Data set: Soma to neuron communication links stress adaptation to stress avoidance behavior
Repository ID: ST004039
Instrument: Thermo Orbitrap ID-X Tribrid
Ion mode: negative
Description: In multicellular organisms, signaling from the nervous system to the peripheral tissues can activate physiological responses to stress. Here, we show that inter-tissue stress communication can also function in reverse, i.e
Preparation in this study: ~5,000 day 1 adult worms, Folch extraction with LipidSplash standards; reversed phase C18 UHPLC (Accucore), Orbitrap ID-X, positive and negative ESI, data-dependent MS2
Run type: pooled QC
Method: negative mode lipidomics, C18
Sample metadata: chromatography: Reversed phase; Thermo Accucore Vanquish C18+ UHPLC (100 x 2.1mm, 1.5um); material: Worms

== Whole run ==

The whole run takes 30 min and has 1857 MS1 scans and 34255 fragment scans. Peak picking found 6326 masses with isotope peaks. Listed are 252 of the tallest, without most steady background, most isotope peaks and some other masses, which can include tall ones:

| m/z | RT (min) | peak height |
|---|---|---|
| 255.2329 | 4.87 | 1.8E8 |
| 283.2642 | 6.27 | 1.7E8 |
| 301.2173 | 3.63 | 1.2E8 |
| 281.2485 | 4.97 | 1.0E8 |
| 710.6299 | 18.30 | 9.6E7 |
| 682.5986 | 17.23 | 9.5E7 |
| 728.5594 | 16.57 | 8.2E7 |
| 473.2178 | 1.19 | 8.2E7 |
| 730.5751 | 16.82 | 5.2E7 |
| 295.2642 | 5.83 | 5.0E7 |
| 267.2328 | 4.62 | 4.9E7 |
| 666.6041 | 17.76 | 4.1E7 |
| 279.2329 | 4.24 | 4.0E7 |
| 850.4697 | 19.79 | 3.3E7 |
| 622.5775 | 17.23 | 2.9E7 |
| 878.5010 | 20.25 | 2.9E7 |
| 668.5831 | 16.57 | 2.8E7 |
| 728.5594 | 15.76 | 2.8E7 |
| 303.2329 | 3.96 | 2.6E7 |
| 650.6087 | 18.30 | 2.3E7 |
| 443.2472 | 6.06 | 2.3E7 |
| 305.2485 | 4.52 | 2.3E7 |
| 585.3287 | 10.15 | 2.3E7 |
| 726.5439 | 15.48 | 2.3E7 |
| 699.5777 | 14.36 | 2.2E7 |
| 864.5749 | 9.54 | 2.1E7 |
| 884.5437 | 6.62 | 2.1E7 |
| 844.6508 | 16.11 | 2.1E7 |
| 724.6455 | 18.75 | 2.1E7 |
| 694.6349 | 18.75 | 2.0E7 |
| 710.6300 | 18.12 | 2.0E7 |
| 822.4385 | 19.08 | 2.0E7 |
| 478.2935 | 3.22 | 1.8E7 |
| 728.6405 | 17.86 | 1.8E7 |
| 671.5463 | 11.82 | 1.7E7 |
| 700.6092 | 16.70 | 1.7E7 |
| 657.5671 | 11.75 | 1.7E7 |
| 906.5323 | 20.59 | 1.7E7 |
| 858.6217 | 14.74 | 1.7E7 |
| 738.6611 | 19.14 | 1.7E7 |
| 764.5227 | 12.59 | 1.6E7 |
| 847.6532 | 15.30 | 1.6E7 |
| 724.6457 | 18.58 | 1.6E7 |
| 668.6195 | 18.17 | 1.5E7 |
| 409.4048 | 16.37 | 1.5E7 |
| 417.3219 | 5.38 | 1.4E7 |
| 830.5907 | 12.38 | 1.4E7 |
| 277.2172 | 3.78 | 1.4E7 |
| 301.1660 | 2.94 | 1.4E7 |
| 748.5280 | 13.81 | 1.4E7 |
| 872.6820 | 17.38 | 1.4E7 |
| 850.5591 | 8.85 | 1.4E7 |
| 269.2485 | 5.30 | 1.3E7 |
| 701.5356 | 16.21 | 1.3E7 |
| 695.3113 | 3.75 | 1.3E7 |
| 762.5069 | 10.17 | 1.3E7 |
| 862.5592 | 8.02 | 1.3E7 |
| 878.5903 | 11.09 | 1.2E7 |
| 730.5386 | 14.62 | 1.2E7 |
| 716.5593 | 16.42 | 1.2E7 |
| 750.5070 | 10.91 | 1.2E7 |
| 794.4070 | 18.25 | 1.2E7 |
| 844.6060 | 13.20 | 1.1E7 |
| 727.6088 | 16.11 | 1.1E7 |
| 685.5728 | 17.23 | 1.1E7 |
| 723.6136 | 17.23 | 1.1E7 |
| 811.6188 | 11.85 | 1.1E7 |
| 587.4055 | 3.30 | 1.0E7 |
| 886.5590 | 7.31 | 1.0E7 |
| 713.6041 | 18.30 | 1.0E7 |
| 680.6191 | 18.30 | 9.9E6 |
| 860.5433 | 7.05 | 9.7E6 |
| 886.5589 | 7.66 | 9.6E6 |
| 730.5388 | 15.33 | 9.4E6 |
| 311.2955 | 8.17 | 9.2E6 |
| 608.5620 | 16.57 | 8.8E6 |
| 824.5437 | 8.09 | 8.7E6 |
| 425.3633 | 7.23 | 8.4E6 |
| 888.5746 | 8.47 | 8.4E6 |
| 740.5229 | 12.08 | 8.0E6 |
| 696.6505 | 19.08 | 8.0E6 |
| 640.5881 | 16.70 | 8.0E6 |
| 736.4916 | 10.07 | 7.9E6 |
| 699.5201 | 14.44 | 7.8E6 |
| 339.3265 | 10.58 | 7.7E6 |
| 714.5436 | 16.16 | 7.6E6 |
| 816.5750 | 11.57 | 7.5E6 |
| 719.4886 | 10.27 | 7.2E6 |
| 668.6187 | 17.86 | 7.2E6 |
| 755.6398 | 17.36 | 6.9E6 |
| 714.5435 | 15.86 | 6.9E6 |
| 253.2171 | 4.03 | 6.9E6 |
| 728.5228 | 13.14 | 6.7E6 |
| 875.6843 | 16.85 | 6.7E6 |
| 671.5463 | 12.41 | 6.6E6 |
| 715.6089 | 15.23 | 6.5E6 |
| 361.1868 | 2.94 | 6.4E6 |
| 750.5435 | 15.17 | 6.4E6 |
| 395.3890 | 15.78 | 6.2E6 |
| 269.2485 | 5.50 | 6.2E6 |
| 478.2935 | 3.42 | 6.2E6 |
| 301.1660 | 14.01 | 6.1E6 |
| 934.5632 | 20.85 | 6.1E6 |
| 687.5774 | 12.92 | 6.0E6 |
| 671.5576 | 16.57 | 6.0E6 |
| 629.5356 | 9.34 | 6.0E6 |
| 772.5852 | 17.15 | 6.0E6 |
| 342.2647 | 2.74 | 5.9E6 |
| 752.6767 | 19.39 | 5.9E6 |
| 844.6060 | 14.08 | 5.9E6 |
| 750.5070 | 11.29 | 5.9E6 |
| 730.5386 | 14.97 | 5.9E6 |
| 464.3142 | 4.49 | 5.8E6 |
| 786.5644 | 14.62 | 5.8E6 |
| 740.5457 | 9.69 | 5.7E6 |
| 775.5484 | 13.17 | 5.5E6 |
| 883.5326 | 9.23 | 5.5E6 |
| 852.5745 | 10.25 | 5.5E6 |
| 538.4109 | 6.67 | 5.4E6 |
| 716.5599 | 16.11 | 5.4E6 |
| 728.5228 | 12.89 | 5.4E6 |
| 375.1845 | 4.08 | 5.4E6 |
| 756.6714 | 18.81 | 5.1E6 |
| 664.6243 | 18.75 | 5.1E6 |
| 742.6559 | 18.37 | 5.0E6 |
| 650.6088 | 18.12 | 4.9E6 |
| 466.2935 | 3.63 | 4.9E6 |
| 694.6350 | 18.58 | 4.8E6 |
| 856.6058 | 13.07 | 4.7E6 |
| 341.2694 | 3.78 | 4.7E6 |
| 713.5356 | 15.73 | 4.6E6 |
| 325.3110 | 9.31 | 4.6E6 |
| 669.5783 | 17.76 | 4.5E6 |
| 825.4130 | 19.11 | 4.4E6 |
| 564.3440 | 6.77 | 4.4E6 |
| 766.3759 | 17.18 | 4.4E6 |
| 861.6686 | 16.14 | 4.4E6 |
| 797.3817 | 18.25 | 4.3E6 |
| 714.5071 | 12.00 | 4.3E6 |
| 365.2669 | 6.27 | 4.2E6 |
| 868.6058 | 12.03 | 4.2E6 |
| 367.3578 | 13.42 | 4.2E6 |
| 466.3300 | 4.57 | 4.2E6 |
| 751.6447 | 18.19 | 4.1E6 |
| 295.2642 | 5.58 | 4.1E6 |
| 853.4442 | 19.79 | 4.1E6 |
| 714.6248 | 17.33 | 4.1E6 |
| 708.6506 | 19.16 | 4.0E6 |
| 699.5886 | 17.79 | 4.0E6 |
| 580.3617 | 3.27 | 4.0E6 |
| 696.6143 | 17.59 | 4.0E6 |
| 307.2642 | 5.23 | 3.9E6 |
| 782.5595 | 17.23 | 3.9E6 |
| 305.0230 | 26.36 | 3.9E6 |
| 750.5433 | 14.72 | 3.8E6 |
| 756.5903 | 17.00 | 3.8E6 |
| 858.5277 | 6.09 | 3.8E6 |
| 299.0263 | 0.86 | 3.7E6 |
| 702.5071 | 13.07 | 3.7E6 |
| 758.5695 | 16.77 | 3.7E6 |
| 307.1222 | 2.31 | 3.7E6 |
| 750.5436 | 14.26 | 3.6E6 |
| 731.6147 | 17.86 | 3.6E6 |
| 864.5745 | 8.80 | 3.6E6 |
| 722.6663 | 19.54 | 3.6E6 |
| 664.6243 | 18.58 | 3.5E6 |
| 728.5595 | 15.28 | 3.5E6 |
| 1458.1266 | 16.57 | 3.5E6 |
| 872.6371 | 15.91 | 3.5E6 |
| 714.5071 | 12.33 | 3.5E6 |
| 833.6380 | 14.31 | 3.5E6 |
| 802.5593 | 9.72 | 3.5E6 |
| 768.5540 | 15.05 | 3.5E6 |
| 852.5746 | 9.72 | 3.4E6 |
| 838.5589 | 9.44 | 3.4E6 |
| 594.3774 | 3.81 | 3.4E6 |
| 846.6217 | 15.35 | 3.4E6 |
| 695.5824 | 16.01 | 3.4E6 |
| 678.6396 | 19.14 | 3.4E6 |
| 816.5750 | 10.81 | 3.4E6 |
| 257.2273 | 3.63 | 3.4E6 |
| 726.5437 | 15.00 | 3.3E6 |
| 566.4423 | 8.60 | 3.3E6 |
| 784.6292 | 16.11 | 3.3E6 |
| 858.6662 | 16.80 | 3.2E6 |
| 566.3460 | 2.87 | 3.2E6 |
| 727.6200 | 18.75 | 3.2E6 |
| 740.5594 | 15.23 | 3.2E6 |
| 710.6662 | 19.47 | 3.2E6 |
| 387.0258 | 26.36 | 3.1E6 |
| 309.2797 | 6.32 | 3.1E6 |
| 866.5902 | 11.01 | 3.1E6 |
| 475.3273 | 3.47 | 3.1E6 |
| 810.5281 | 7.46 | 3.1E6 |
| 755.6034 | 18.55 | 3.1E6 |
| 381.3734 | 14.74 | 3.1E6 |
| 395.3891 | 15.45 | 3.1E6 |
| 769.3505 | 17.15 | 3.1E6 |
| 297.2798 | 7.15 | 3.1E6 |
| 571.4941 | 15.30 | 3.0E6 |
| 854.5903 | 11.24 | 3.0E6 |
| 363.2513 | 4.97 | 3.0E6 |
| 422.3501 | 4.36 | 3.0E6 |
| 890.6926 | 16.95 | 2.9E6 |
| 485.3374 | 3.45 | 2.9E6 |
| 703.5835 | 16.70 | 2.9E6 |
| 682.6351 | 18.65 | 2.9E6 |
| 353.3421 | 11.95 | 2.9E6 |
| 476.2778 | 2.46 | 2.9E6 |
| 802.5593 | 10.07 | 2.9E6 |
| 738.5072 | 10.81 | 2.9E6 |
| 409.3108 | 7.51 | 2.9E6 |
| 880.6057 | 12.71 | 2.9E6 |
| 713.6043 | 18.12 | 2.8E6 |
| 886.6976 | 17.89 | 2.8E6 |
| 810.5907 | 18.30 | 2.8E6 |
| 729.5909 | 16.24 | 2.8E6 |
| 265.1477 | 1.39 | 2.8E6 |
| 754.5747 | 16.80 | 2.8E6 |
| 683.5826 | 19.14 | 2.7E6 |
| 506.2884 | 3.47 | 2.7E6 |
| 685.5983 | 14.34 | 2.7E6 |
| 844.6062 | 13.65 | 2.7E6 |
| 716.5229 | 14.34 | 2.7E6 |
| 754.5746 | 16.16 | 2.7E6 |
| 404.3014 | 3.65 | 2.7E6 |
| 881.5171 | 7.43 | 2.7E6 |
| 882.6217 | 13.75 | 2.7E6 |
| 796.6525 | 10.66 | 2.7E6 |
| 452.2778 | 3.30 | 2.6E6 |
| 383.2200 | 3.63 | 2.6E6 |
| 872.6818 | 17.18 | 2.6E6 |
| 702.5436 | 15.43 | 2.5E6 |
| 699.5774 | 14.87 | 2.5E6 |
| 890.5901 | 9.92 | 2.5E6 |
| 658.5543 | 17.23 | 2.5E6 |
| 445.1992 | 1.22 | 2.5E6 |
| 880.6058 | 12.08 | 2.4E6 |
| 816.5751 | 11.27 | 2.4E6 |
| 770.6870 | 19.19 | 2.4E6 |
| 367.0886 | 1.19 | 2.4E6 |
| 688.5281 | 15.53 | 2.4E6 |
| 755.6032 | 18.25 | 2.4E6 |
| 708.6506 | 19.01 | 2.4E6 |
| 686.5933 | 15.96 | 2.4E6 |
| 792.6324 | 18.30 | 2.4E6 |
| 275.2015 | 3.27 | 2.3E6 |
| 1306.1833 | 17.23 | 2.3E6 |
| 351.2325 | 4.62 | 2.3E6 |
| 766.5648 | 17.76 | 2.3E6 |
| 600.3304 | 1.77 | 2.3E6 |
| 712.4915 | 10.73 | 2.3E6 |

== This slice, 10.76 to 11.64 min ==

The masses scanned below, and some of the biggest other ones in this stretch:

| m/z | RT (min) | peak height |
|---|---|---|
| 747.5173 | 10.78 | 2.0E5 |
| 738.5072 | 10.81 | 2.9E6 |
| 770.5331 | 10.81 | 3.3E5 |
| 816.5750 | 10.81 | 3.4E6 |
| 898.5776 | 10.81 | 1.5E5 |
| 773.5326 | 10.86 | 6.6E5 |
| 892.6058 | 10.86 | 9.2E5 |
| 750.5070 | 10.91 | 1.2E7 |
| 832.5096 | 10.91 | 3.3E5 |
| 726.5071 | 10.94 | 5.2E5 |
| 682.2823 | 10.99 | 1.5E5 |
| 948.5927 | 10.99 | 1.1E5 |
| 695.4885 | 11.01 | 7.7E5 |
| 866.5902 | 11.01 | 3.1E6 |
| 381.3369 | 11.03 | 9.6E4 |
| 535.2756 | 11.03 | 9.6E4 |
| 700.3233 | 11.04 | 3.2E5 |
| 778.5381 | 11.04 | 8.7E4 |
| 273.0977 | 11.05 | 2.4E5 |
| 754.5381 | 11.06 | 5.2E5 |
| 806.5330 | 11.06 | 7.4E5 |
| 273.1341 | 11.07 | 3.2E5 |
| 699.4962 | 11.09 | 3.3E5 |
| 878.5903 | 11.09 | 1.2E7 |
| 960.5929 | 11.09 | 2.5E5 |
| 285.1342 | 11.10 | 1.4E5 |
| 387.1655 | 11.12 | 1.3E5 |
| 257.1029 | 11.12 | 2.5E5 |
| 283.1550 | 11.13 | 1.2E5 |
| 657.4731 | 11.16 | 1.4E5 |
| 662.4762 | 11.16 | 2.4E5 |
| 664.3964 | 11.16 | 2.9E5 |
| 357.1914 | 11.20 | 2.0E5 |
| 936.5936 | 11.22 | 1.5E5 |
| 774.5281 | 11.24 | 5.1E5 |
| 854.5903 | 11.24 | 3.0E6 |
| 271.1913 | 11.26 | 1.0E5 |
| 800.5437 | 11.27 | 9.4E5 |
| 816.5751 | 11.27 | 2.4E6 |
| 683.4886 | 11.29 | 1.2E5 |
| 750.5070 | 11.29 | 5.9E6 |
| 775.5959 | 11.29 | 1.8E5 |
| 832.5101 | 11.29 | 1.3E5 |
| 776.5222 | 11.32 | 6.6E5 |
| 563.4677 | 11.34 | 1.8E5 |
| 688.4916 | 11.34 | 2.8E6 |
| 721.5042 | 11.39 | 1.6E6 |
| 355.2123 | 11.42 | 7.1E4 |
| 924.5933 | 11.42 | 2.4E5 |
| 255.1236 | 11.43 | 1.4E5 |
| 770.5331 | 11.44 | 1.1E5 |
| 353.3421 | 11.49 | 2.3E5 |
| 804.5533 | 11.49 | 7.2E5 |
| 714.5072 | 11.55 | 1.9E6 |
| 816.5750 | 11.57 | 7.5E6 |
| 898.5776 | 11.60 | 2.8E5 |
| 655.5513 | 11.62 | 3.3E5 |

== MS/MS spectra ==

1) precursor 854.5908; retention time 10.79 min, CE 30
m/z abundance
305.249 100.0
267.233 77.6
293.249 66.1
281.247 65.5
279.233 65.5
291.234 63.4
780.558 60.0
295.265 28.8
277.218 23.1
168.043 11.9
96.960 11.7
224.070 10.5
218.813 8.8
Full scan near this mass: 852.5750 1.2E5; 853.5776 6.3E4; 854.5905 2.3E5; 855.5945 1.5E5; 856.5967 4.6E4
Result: Level 3: PC 37:4 | C45H82NO8P | [M+CH3COO]-.
Annotated peaks:
- 168.043: C4H11NO4P-
- 267.233: C17H31O2-
- 277.218: C18H29O2-
- 279.233: C18H31O2-
- 291.234: C19H31O2-
- 293.249: C19H33O2-
- 295.265: C19H35O2-
- 305.249: C20H33O2-

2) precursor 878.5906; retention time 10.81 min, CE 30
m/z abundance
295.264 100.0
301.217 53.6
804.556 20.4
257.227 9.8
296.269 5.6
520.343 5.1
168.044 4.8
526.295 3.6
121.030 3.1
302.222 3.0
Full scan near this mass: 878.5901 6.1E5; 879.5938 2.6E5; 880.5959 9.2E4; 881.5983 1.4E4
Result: [M+CH3COO]- of PC 19:1_20:5, C47H82NO8P (rule-based lipid annotation).
Annotated peaks:
- 168.044: C4H11NO4P-
- 257.227: C19H29-
- 295.264: C19H35O2-
- 301.217: C20H29O2-
- 804.556: C46H79NO8P- (C3H6O2 lost)

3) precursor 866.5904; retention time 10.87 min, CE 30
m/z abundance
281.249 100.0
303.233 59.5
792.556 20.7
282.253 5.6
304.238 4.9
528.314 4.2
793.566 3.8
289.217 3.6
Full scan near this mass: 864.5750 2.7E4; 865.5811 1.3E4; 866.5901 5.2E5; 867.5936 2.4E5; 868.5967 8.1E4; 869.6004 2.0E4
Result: The fragments point to phosphatidylcholine: PC 18:1_20:4, C46H82NO8P, [M+CH3COO]-.
Annotated peaks:
- 281.249: C18H33O2-
- 303.233: C20H31O2-
- 792.556: C45H79NO8P- (C3H6O2 lost)

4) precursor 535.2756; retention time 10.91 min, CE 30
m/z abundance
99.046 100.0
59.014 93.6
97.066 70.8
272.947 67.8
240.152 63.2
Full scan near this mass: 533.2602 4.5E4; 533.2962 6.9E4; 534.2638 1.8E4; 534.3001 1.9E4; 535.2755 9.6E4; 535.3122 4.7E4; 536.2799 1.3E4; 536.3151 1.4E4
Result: Best ion formula, uncertain: C25H43O12-. Another ion of the same compound would help confirm this. (p = 0.69).
Annotated peaks:
- 59.014: C2H3O2-
- 97.066: C6H9O-
- 99.046: C5H7O2-
- 240.152: C17H20O-•

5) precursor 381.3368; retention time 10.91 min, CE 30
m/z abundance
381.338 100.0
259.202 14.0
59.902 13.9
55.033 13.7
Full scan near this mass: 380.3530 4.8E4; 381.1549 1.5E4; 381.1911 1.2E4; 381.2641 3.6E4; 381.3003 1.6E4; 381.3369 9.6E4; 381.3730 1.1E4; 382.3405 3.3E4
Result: Best ion formula, uncertain: C24H45O3-. This scan alone may not settle the call. The spectrum may be mixed.

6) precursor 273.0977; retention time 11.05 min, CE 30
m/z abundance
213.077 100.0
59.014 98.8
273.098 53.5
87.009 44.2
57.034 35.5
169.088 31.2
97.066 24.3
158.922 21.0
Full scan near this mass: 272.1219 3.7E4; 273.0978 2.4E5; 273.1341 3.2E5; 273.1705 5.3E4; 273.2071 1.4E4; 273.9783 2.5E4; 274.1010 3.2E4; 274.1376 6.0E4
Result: The ion is C12H17O7-. (p = 0.99).
Annotated peaks:
- 57.034: C3H5O-
- 59.014: C2H3O2-
- 87.009: C3H3O3- (C9H14O4 lost)
- 97.066: C6H9O- (C6H8O6 lost)
- 169.088: C9H13O3- (C3H4O4 lost)
- 213.077: C10H13O5- (C2H4O2 lost)
- 273.098: C12H17O7- (precursor)

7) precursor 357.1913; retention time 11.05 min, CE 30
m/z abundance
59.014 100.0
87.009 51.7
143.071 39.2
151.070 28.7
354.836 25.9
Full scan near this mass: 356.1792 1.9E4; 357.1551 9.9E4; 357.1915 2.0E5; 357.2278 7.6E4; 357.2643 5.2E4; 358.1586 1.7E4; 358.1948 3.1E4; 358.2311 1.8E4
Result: The ion is C18H29O7-. (p = 0.91).
Annotated peaks:
- 59.014: C2H3O2-
- 87.009: C3H3O3-
- 143.071: C7H11O3-

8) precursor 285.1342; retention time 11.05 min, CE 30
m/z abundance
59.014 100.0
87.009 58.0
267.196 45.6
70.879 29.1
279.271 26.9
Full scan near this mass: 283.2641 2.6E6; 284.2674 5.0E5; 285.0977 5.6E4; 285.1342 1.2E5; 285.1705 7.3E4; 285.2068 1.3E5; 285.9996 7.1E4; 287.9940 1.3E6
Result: The ion is C14H21O6-. (p = 0.93).
Annotated peaks:
- 59.014: C2H3O2-
- 87.009: C3H3O3- (C11H18O3 lost)

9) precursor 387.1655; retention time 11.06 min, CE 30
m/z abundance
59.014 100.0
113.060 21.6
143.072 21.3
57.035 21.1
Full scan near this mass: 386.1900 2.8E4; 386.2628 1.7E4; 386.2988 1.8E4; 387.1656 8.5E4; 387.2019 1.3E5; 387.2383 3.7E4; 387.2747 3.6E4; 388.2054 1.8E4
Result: The ion is C18H27O9-. (p = 0.97).
Annotated peaks:
- 57.035: C3H5O-
- 59.014: C2H3O2-
- 113.060: C6H9O2-
- 143.072: C7H11O3-

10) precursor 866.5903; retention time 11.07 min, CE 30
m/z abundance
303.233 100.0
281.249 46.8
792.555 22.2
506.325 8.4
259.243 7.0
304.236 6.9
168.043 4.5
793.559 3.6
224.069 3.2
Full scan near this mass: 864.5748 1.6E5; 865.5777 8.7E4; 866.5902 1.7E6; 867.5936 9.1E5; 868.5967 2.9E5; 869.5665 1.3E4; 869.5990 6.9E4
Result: The fragments point to phosphatidylcholine: PC 18:1_20:4, C46H82NO8P, [M+CH3COO]-. Chain lengths come from the fragments; sn-positions and double-bond positions are open.
Annotated peaks:
- 168.043: C4H11NO4P-
- 259.243: C19H31-
- 281.249: C18H33O2-
- 303.233: C20H31O2-
- 506.325: C25H49NO7P-
- 792.555: C45H79NO8P- (C3H6O2 lost)

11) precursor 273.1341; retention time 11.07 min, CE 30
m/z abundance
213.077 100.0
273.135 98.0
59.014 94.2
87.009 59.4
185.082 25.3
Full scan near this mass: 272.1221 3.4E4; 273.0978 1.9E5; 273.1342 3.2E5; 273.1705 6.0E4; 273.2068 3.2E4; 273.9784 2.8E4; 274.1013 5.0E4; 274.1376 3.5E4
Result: The ion is C13H21O6-. (p = 0.99).
Annotated peaks:
- 59.014: C2H3O2-
- 87.009: C3H3O3- (C10H18O3 lost)
- 185.082: C9H13O4- (C4H8O2 lost)
- 213.077: C10H13O5- (C3H8O lost)
- 273.135: C13H21O6- (precursor)

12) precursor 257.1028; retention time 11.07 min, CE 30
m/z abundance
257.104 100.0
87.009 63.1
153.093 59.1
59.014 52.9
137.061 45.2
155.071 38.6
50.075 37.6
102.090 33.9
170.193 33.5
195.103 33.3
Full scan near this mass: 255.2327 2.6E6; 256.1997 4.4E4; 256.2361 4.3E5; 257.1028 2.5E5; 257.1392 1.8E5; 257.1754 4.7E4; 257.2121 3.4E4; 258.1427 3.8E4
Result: The ion is C12H17O6-. (p = 0.96).
Annotated peaks:
- 59.014: C2H3O2- (C10H14O4 lost)
- 87.009: C3H3O3- (C9H14O3 lost)
- 137.061: C8H9O2- (C4H8O4 lost)
- 153.093: C9H13O2- (C3H4O4 lost)
- 155.071: C8H11O3- (C4H6O3 lost)
- 195.103: C11H15O3- (CH2O3 lost)
- 257.104: C12H17O6- (precursor)

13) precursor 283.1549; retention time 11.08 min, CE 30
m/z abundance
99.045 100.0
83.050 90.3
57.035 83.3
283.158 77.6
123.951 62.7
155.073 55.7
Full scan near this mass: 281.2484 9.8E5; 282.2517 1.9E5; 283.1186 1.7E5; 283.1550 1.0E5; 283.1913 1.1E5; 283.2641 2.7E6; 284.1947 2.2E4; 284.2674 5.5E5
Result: The ion is C15H23O5-. (p = 0.92).
Annotated peaks:
- 57.035: C3H5O-
- 83.050: C5H7O-
- 99.045: C5H7O2- (C10H16O3 lost)
- 283.158: C15H23O5- (precursor)

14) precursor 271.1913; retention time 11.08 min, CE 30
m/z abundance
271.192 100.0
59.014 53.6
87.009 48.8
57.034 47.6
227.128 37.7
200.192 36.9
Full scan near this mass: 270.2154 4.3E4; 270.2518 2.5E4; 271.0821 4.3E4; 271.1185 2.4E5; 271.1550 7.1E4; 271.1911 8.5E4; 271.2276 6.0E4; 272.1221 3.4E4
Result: The ion is C15H27O4-. (p = 0.97).
Annotated peaks:
- 57.034: C3H5O-
- 59.014: C2H3O2-
- 87.009: C3H3O3- (C12H24O lost)
- 227.128: C12H19O4- (C3H8 lost)
- 271.192: C15H27O4- (precursor)

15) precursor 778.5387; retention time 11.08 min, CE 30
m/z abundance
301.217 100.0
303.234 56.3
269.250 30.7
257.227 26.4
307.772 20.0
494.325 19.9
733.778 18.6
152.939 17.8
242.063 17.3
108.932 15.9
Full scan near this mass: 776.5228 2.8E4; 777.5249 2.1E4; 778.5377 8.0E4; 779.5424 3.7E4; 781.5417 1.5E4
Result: C44H77NO8P-; most likely C44H78NO8P as [M-H]-. No structure assigned. (p = 0.95).
Annotated peaks:
- 257.227: C19H29-
- 301.217: C20H29O2-
- 494.325: C24H49NO7P-

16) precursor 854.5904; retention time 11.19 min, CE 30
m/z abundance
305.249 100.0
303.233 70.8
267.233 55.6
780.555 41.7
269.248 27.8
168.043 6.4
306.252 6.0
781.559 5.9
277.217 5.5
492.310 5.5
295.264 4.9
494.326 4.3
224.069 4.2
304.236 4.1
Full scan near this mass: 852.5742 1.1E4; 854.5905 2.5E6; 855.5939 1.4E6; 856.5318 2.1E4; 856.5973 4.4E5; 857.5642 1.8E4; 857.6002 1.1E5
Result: Level 3: PC 37:4 | C45H82NO8P | [M+CH3COO]-.
Annotated peaks:
- 168.043: C4H11NO4P-
- 224.069: C7H15NO5P-
- 267.233: C17H31O2-
- 269.248: C17H33O2-
- 277.217: C18H29O2-
- 295.264: C19H35O2-
- 303.233: C20H31O2-
- 305.249: C20H33O2-
- 492.310: C24H47NO7P-
- 494.326: C24H49NO7P-
- 780.555: C44H79NO8P- (C3H6O2 lost)

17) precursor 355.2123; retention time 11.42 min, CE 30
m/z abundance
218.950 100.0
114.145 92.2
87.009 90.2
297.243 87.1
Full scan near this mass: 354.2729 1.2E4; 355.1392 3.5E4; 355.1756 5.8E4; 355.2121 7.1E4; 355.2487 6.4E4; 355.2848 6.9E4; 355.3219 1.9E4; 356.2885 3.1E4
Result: Best ion formula, uncertain: C19H31O6-. Another ion of the same compound would help confirm this. The spectrum may be mixed.

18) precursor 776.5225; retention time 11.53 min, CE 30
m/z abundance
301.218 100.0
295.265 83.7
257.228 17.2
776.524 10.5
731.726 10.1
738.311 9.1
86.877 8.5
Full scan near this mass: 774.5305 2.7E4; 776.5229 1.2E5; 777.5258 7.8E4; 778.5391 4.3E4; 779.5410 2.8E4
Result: Best ion formula, uncertain: C44H75NO8P-.
Annotated peaks:
- 257.228: C19H29-
- 301.218: C20H29O2-
- 776.524: C44H75NO8P- (precursor)

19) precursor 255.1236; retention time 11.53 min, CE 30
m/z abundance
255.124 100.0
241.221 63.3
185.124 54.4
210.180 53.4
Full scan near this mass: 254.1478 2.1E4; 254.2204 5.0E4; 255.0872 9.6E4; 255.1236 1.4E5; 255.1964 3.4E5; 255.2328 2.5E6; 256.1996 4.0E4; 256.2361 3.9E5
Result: The ion is C13H19O5-. This scan alone may not settle the call. The spectrum may be mixed.

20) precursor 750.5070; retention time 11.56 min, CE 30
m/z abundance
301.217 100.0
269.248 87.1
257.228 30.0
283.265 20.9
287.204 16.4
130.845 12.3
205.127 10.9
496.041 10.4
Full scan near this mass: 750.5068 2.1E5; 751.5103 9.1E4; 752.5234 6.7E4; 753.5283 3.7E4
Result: Best ion formula, uncertain: C42H73NO8P-.
Annotated peaks:
- 257.228: C19H29-
- 269.248: C17H33O2-
- 283.265: C18H35O2-
- 301.217: C20H29O2-

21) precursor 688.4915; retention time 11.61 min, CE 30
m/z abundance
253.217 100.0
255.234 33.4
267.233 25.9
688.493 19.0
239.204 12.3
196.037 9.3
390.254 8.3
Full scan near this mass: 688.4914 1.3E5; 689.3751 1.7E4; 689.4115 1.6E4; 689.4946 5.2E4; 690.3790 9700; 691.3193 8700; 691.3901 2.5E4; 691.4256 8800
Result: The fragments point to phosphatidylethanolamine: PE 16:0_16:1, C37H72NO8P, [M-H]-.
Annotated peaks:
- 196.037: C5H11NO5P-
- 253.217: C16H29O2-
- 255.234: C16H31O2-
- 267.233: C17H31O2-
- 688.493: C37H71NO8P- (precursor)

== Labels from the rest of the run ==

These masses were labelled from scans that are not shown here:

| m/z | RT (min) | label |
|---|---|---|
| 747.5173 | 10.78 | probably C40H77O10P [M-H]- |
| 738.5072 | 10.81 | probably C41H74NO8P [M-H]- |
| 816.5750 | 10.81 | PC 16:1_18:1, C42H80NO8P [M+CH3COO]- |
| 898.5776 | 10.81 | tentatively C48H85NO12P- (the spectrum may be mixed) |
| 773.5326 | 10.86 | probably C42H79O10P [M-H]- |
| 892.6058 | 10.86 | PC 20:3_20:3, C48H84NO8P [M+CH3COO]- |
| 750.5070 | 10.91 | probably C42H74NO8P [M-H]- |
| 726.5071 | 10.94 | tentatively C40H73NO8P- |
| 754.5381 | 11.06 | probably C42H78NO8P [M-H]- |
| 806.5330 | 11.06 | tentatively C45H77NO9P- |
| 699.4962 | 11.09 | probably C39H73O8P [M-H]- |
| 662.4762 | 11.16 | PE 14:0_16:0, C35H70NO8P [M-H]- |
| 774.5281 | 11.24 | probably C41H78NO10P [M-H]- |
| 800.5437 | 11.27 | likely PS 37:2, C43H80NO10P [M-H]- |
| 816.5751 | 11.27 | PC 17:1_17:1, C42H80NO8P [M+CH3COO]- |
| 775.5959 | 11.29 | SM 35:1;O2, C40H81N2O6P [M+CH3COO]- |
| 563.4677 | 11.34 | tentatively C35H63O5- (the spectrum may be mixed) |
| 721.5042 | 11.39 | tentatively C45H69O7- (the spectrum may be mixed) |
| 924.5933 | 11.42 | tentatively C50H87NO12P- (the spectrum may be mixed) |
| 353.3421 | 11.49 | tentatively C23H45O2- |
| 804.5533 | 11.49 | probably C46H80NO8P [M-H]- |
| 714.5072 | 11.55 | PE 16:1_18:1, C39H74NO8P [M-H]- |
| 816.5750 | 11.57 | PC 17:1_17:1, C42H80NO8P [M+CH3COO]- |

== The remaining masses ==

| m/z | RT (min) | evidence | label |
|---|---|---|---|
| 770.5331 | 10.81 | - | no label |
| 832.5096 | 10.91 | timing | probably [M-H+CH3COONa]- of the molecule that gives 750.5070 (C42H74NO8P) |
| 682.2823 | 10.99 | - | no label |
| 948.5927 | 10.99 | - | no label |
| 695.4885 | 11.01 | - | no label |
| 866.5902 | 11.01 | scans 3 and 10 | PC 18:1_20:4, C46H82NO8P [M+CH3COO]- |
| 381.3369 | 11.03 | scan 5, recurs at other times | tentatively C24H45O3- (the spectrum may be mixed) (perhaps background, or a peak's tail) |
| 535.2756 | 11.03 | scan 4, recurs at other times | tentatively C25H43O12- (perhaps background, or a peak's tail) |
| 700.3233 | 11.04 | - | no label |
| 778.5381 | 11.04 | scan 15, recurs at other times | probably C44H78NO8P [M-H]- (perhaps background, or a peak's tail) |
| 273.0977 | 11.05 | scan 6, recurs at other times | C12H17O7- (perhaps background, or a peak's tail) |
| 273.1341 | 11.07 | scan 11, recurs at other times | C13H21O6- (perhaps background, or a peak's tail) |
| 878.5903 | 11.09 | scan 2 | PC 19:1_20:5, C47H82NO8P [M+CH3COO]- |
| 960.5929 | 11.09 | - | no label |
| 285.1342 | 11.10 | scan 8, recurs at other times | C14H21O6- (perhaps background, or a peak's tail) |
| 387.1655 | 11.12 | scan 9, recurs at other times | C18H27O9- (perhaps background, or a peak's tail) |
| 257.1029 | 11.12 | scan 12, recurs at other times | C12H17O6- (perhaps background, or a peak's tail) |
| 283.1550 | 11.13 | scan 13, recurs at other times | C15H23O5- (perhaps background, or a peak's tail) |
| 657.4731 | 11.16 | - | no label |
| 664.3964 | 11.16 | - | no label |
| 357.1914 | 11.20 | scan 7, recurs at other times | C18H29O7- (perhaps background, or a peak's tail) |
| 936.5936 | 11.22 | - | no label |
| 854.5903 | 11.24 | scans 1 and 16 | PC 37:4, C45H82NO8P [M+CH3COO]- |
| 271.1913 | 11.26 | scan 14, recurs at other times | C15H27O4- (perhaps background, or a peak's tail) |
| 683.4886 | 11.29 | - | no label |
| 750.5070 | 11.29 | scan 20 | tentatively C42H73NO8P- |
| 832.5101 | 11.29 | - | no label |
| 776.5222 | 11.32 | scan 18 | tentatively C44H75NO8P- |
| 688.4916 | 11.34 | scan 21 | PE 16:0_16:1, C37H72NO8P [M-H]- |
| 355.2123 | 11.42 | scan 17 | tentatively C19H31O6- (the spectrum may be mixed) |
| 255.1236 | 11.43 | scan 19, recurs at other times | probably C13H19O5- (the spectrum may be mixed) (perhaps background, or a peak's tail) |
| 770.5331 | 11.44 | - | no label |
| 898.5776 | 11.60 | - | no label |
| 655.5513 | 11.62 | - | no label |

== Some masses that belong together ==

- At 10.91 min, 2 masses probably come from one molecule, C42H74NO8P: 750.5070 [M-H]- and 832.5096 [M-H+CH3COONa]-.